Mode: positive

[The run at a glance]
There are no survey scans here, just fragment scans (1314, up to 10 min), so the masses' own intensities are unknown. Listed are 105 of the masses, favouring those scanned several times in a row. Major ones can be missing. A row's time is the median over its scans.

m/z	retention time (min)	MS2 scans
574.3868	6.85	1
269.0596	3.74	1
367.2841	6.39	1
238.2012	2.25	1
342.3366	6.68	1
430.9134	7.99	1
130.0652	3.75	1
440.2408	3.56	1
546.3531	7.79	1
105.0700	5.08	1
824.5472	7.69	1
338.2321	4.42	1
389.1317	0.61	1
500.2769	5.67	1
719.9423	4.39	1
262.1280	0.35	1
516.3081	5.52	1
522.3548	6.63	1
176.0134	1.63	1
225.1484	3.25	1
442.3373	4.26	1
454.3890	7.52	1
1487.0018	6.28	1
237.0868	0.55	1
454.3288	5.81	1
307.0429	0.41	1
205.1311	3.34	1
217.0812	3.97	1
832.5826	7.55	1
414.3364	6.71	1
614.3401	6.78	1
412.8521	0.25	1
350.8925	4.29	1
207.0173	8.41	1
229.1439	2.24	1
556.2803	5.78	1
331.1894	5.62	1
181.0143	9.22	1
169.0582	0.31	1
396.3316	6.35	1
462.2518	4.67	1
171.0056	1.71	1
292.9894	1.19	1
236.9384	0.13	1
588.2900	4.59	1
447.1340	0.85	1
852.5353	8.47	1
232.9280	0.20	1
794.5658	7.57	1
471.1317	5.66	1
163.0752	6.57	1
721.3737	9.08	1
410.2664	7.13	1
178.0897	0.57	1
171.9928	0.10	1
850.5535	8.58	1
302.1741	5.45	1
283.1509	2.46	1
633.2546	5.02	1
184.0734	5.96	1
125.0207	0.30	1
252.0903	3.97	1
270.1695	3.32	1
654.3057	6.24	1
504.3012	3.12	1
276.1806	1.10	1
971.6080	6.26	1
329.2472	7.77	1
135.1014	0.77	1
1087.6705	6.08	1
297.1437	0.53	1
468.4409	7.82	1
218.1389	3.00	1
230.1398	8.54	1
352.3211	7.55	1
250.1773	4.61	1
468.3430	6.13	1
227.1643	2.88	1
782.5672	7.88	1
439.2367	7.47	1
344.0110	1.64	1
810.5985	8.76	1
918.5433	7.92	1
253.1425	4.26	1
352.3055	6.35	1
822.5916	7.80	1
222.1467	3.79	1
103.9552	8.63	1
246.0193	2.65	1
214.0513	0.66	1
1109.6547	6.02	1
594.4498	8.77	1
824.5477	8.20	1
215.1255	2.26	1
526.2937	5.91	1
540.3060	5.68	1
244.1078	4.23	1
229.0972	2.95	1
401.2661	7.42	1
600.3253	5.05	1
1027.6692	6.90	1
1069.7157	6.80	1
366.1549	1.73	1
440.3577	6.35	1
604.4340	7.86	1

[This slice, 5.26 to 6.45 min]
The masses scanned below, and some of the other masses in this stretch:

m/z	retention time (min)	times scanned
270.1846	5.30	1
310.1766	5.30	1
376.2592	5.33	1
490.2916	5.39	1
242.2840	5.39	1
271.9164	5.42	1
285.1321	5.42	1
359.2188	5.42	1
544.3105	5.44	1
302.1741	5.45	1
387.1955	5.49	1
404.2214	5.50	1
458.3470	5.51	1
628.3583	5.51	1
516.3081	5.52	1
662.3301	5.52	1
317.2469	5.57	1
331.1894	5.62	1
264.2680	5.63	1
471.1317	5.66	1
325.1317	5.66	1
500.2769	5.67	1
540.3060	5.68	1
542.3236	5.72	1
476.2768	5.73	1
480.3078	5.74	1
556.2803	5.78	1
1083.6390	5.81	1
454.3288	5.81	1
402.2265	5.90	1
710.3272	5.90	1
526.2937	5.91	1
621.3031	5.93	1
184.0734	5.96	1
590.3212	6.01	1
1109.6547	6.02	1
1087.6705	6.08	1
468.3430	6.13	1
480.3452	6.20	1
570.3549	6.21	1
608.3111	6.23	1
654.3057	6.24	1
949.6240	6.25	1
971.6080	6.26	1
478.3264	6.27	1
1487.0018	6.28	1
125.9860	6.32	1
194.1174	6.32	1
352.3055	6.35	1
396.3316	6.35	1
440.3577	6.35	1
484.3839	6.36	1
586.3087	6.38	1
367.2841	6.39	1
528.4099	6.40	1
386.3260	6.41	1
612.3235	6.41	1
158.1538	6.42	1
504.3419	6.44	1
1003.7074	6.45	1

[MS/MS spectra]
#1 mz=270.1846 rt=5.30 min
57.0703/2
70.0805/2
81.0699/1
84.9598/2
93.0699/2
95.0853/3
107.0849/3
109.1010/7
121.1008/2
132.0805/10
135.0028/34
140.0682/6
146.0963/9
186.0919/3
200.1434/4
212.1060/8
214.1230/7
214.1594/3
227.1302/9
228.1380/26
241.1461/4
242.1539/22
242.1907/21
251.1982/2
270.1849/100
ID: Best ion formula, uncertain: C18H24NO+. Estimated probability 0.69.
Peak formulas, by exact mass:
- 57.0703: C4H9+
- 81.0699: C6H9+ loss of C12H15NO
- 93.0699: C7H9+ loss of C11H15NO
- 95.0853: C7H11+ loss of C11H13NO
- 107.0849: C8H11+ loss of C10H13NO
- 109.1010: C8H13+ loss of C10H11NO
- 121.1008: C9H13+ loss of C9H11NO
- 132.0805: C9H10N+ loss of C9H14O
- 146.0963: C10H12N+ loss of C8H12O
- 186.0919: C12H12NO+ loss of C6H12
- 200.1434: C14H18N+ loss of C4H6O
- 212.1060: C14H14NO+ loss of C4H10
- 214.1230: C14H16NO+ loss of C4H8
- 214.1594: C15H20N+ loss of C3H4O
- 227.1302: C15H17NO+•
- 228.1380: C15H18NO+ loss of C3H6
- 241.1461: C16H19NO+•
- 242.1539: C16H20NO+ loss of C2H4
- 242.1907: C17H24N+ loss of CO
- 270.1849: precursor

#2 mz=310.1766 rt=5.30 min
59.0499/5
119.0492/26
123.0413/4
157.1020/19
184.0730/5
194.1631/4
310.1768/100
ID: Best ion formula, uncertain: C15H24N3O4+. A better scan would help confirm this. Estimated probability 0.70.
Peak formulas, by exact mass:
- 59.0499: C3H7O+
- 119.0492: C8H7O+ loss of C7H17N3O3
- 157.1020: C12H13+ loss of C3H11N3O4
- 310.1768: precursor

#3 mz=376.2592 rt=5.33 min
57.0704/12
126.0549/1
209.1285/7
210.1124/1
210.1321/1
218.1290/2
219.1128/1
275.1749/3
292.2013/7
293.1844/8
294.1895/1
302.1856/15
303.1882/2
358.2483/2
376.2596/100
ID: [M+H]+ of C21H33N3O3, probably CC(C)(C)C(=O)Nc1cc(NC(=O)C(C)(C)C)cc(NC(=O)C(C)(C)C)c1. Estimated probability 0.76. Likely class: Benzene and substituted derivatives.
Candidates for C21H33N3O3 [M+H]+, with the chance of each:
- CC(C)(C)C(=O)Nc1cc(NC(=O)C(C)(C)C)cc(NC(=O)C(C)(C)C)c1, p=0.76
- not listed, p=0.24
Peak formulas, by exact mass:
- 57.0704: C4H9+
- 126.0549: C6H8NO2+
- 209.1285: C11H17N2O2+ loss of C10H17NO
- 210.1124: C11H16NO3+ loss of C10H18N2
- 218.1290: C12H16N3O+ loss of C9H18O2
- 219.1128: C12H15N2O2+ loss of C9H19NO
- 275.1749: C16H23N2O2+ loss of C5H11NO
- 292.2013: C16H26N3O2+ loss of C5H8O
- 302.1856: C17H24N3O2+ loss of C4H10O
- 358.2483: C21H32N3O2+ loss of H2O
- 376.2596: precursor

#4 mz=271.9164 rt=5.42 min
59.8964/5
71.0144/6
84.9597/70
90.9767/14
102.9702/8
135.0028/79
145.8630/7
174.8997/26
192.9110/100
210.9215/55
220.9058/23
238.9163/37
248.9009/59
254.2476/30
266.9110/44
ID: Likely inorganic or metal-containing ion. Estimated probability 0.80.

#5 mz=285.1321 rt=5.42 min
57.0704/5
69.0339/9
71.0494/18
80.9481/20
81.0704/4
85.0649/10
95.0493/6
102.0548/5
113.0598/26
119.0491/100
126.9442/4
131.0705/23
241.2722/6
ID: Best ion formula, uncertain: C14H21O6+. This ion alone may not settle the call. Estimated probability 0.73.
Peak formulas, by exact mass:
- 57.0704: C4H9+
- 69.0339: C4H5O+
- 71.0494: C4H7O+
- 81.0704: C6H9+
- 85.0649: C5H9O+
- 95.0493: C6H7O+ loss of C8H14O5
- 113.0598: C6H9O2+ loss of C8H12O4
- 119.0491: C8H7O+ loss of C6H14O5
- 131.0705: C6H11O3+ loss of C8H10O3

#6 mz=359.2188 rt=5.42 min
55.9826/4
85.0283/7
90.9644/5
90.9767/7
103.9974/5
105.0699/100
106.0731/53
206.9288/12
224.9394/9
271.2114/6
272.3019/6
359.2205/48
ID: Best ion formula, uncertain: C20H32NaO4+. Estimated probability 0.58.
Candidates for C20H32O4 [M+Na]+, with the chance of each:
- Dihydroflexibilide, CC1=CCCC(C)(O)C2CC(CCC3(C)OC3CC1)C(C)C(=O)O2, p=0.10
- not listed, p=0.90
Peak formulas, by exact mass:
- 85.0283: C4H5O2+
- 105.0699: C8H9+
- 359.2205: precursor

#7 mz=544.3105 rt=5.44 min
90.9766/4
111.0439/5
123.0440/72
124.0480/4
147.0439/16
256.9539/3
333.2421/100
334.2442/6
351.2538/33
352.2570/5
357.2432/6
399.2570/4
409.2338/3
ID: Ion C27H46NO10+, likely [M+NH4]+ of C27H42O10; structure open. Estimated probability 0.89.
Candidates for C27H42O10 [M+NH4]+, with the chance of each:
- O=C(O)CCCCCCCCCCCCCCc1cc(O)cc(OC2OC(C(=O)O)C(O)C(O)C2O)c1 (in silico), p=0.15
- not listed, p=0.85
Peak formulas, by exact mass:
- 111.0439: C6H7O2+
- 123.0440: C7H7O2+
- 147.0439: C9H7O2+
- 333.2421: C21H33O3+
- 351.2538: C21H35O4+ loss of C6H11NO6

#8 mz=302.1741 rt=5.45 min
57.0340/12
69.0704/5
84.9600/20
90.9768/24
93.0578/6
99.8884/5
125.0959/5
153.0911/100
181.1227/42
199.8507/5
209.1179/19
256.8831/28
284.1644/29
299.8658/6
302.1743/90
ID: Best ion formula, uncertain: C18H24NO3+. A better scan would help confirm this. Estimated probability 0.90.
Peak formulas, by exact mass:
- 57.0340: C3H5O+
- 69.0704: C5H9+
- 125.0959: C8H13O+ loss of C10H11NO2
- 153.0911: C9H13O2+ loss of C9H11NO
- 181.1227: C11H17O2+ loss of C7H7NO
- 209.1179: C12H17O3+ loss of C6H7N
- 284.1644: C18H22NO2+ loss of H2O
- 302.1743: precursor

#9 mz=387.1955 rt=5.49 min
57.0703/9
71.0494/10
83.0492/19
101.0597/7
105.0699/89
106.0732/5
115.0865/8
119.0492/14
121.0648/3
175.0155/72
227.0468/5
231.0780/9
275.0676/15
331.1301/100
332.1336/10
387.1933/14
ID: By mass alone: 115.0865 C5H11N2O+, 105.0699 C8H9+, 101.0597 C5H9O2+, 83.0492 C5H7O+, 71.0494 C4H7O+, 57.0703 C4H9+.

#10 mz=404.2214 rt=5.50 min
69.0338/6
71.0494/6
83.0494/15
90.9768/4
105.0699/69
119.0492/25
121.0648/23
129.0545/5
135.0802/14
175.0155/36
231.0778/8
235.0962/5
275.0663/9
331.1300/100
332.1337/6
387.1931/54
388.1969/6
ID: By mass alone: 135.0802 C9H11O+, 129.0545 C6H9O3+, 121.0648 C8H9O+, 105.0699 C8H9+, 83.0494 C5H7O+, 71.0494 C4H7O+, 69.0338 C4H5O+.

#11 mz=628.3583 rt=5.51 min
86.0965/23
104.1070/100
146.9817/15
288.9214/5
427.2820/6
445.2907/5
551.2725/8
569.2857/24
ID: Tentatively the lipid PC 22:2;O (C30H56NO9P, [M+Na]+). Estimated probability 0.56.
Peak formulas, by exact mass:
- 86.0965: C5H12N+
- 104.1070: C5H14NO+
- 146.9817: C2H5NaO4P+
- 569.2857: C27H47NaO9P+ loss of C3H9N

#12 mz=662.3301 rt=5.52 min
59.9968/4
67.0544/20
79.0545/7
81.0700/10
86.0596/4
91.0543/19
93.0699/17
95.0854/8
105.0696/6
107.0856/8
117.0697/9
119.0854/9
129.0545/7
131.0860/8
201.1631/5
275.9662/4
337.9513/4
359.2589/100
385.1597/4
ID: By mass alone: 131.0860 C10H11+, 129.0545 C6H9O3+, 119.0854 C9H11+, 117.0697 C9H9+, 107.0856 C8H11+, 105.0696 C8H9+, 95.0854 C7H11+, 93.0699 C7H9+, 91.0543 C7H7+, 81.0700 C6H9+, 79.0545 C6H7+, 67.0544 C5H7+.

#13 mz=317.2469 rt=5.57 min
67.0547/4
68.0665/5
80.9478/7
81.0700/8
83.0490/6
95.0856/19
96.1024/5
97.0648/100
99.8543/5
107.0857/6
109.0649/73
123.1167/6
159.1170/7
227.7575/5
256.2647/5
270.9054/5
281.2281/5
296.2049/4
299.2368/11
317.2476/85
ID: Ion C21H33O2+, likely [M+H]+ of C21H32O2; structure open. Estimated probability 0.96. Likely class: Steroids and steroid derivatives.
Peak formulas, by exact mass:
- 67.0547: C5H7+
- 81.0700: C6H9+
- 83.0490: C5H7O+
- 95.0856: C7H11+
- 97.0648: C6H9O+
- 107.0857: C8H11+
- 109.0649: C7H9O+
- 123.1167: C9H15+ loss of C12H18O2
- 159.1170: C12H15+ loss of C9H18O2
- 299.2368: C21H31O+ loss of H2O
- 317.2476: precursor

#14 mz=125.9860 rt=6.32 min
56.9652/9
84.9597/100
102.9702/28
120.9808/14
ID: Likely calcium adduct ion: CaC3H4NO2+. Estimated probability 0.65.

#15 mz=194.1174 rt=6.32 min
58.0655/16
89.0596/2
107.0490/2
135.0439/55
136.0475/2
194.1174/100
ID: [M]+ of C11H16NO2; best candidate, uncertain: (4-carboxyphenyl)methyl-trimethylazanium, C[N+](C)(C)Cc1ccc(C(=O)O)cc1. Estimated probability 0.58.
Candidates for C11H16NO2 [M]+, with the chance of each:
- (4-carboxyphenyl)methyl-trimethylazanium, C[N+](C)(C)Cc1ccc(C(=O)O)cc1, p=0.58
- (3-carboxyphenyl)methyl-trimethylazanium, C[N+](C)(C)Cc1cccc(C(=O)O)c1, p=0.06
- not listed, p=0.36
Peak formulas, by exact mass:
- 58.0655: C3H8N+ loss of C8H8O2
- 107.0490: C7H7O+ loss of C4H9NO
- 135.0439: C8H7O2+ loss of C3H9N
- 194.1174: precursor

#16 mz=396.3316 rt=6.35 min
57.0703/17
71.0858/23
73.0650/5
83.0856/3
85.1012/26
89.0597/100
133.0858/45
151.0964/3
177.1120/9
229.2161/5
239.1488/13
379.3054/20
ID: Tentatively 2-[2-[2-[2-(2-decoxyethoxy)ethoxy]ethoxy]ethoxy]ethanol, CCCCCCCCCCOCCOCCOCCOCCOCCO or a related isomer (C20H42O6, [M+NH4]+). Estimated probability 0.53. Likely class: Organooxygen compounds.
Peak formulas, by exact mass:
- 57.0703: C4H9+
- 71.0858: C5H11+
- 73.0650: C4H9O+
- 85.1012: C6H13+
- 89.0597: C4H9O2+
- 133.0858: C6H13O3+
- 177.1120: C8H17O4+
- 239.1488: C10H23O6+ loss of C10H23N
- 379.3054: C20H43O6+ loss of NH3

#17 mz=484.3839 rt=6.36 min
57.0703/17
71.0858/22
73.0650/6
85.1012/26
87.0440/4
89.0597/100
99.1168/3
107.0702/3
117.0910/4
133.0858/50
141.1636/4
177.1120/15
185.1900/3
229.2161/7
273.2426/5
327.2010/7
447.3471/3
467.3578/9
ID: Tentatively CCCCCCCCCCOCCOCCOCCOCCOCCOCCOCCO or a related isomer (C24H50O8, [M+NH4]+). Estimated probability 0.68. Likely class: Organooxygen compounds.
Peak formulas, by exact mass:
- 57.0703: C4H9+
- 71.0858: C5H11+
- 73.0650: C4H9O+
- 85.1012: C6H13+
- 89.0597: C4H9O2+
- 117.0910: C6H13O2+
- 133.0858: C6H13O3+
- 177.1120: C8H17O4+
- 229.2161: C14H29O2+
- 327.2010: C14H31O8+ loss of C10H23N
- 467.3578: C24H51O8+ loss of NH3

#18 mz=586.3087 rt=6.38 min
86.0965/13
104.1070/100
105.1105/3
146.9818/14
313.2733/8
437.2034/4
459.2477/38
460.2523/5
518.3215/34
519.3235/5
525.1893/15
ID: By mass alone: 104.1070 C5H14NO+, 86.0965 C5H12N+.

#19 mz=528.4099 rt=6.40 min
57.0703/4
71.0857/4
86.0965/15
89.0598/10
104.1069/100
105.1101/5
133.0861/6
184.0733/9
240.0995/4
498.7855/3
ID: Composition C26H58NO9+; not identified further. Estimated probability 0.95. Likely class: Organooxygen compounds. A better scan would help confirm this.
Peak formulas, by exact mass:
- 71.0857: C5H11+
- 89.0598: C4H9O2+
- 133.0861: C6H13O3+

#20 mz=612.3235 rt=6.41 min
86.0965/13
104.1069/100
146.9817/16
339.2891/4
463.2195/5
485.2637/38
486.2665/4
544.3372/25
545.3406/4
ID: By mass alone: 104.1069 C5H14NO+, 86.0965 C5H12N+.

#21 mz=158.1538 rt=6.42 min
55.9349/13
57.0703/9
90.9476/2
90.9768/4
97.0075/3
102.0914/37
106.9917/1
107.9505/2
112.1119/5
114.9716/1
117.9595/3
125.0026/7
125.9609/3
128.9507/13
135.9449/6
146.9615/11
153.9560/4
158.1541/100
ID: Ion C9H20NO+, likely [M+H]+ of C9H19NO; structure open.

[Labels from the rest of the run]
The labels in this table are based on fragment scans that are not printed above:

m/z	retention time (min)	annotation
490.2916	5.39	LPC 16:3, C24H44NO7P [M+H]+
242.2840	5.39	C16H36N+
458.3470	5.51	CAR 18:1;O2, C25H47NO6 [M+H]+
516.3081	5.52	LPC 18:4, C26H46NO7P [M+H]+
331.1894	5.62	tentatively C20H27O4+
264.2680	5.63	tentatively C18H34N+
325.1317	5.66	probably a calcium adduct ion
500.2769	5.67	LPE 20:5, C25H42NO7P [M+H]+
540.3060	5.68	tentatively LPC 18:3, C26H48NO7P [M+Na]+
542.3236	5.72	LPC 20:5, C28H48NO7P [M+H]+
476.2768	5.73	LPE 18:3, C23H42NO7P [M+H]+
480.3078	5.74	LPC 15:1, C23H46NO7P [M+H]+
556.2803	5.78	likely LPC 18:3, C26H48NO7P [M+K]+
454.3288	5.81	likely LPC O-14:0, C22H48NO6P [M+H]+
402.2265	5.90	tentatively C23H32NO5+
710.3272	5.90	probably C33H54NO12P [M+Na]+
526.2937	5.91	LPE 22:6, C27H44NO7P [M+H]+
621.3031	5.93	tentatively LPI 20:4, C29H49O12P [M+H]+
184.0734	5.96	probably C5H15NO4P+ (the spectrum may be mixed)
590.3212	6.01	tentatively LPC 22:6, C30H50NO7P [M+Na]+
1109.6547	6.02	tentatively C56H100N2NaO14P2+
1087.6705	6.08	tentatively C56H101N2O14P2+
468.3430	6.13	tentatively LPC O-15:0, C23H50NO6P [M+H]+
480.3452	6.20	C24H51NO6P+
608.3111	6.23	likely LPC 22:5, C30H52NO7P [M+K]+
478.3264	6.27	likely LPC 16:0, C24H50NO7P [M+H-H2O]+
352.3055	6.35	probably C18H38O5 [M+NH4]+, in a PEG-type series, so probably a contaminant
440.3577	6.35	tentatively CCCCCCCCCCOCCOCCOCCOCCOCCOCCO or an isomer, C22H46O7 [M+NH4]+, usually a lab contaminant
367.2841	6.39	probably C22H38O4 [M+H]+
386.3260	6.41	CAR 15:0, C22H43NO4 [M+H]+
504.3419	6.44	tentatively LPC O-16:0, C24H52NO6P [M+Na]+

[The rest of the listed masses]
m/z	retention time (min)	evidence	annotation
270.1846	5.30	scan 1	tentatively C18H24NO+
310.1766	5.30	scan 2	tentatively C15H24N3O4+
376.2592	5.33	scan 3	likely CC(C)(C)C(=O)Nc1cc(NC(=O)C(C)(C)C)cc(NC(=O)C(C)(C)C)c1, C21H33N3O3 [M+H]+, usually a lab contaminant
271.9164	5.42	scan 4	probably an inorganic or metal-containing ion
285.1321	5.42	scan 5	tentatively C14H21O6+
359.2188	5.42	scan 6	tentatively C20H32NaO4+
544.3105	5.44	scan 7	probably C27H42O10 [M+NH4]+
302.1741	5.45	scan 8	tentatively C18H24NO3+
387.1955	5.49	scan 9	unassigned
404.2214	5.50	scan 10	unassigned
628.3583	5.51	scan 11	tentatively PC 22:2;O, C30H56NO9P [M+Na]+
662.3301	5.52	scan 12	unassigned
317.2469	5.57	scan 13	probably C21H32O2 [M+H]+
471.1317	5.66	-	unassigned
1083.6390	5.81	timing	probably [2M+H]+ of the molecule that gives 542.3236 (LPC 20:5)
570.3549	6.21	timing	probably [M+H]+ of the molecule that gives 608.3111 (likely LPC 22:5)
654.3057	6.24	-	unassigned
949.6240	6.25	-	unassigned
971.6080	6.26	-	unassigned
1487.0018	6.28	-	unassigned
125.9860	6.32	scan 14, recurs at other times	probably a calcium adduct ion (perhaps background, or a peak's tail)
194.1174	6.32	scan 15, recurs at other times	tentatively (4-carboxyphenyl)methyl-trimethylazanium, C11H16NO2 [M]+, usually a lab contaminant (perhaps background, or a peak's tail)
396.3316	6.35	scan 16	tentatively 2-[2-[2-[2-(2-decoxyethoxy)ethoxy]ethoxy]ethoxy]ethanol or an isomer, C20H42O6 [M+NH4]+, usually a lab contaminant
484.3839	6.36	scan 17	tentatively CCCCCCCCCCOCCOCCOCCOCCOCCOCCOCCO or an isomer, C24H50O8 [M+NH4]+, usually a lab contaminant
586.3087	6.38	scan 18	unassigned
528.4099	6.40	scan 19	probably C26H58NO9+, in a PEG-type series, so probably a contaminant
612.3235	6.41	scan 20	unassigned
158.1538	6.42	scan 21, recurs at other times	probably C9H19NO [M+H]+ (perhaps background, or a peak's tail)
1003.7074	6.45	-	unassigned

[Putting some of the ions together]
- At 5.72 min, 2 masses probably come from one molecule, LPC 20:5 (C28H48NO7P): 542.3236 [M+H]+ and 1083.6390 [2M+H]+.
- At 6.23 min, 2 masses probably come from one molecule, likely LPC 22:5 (C30H52NO7P): 608.3111 [M+K]+ and 570.3549 [M+H]+.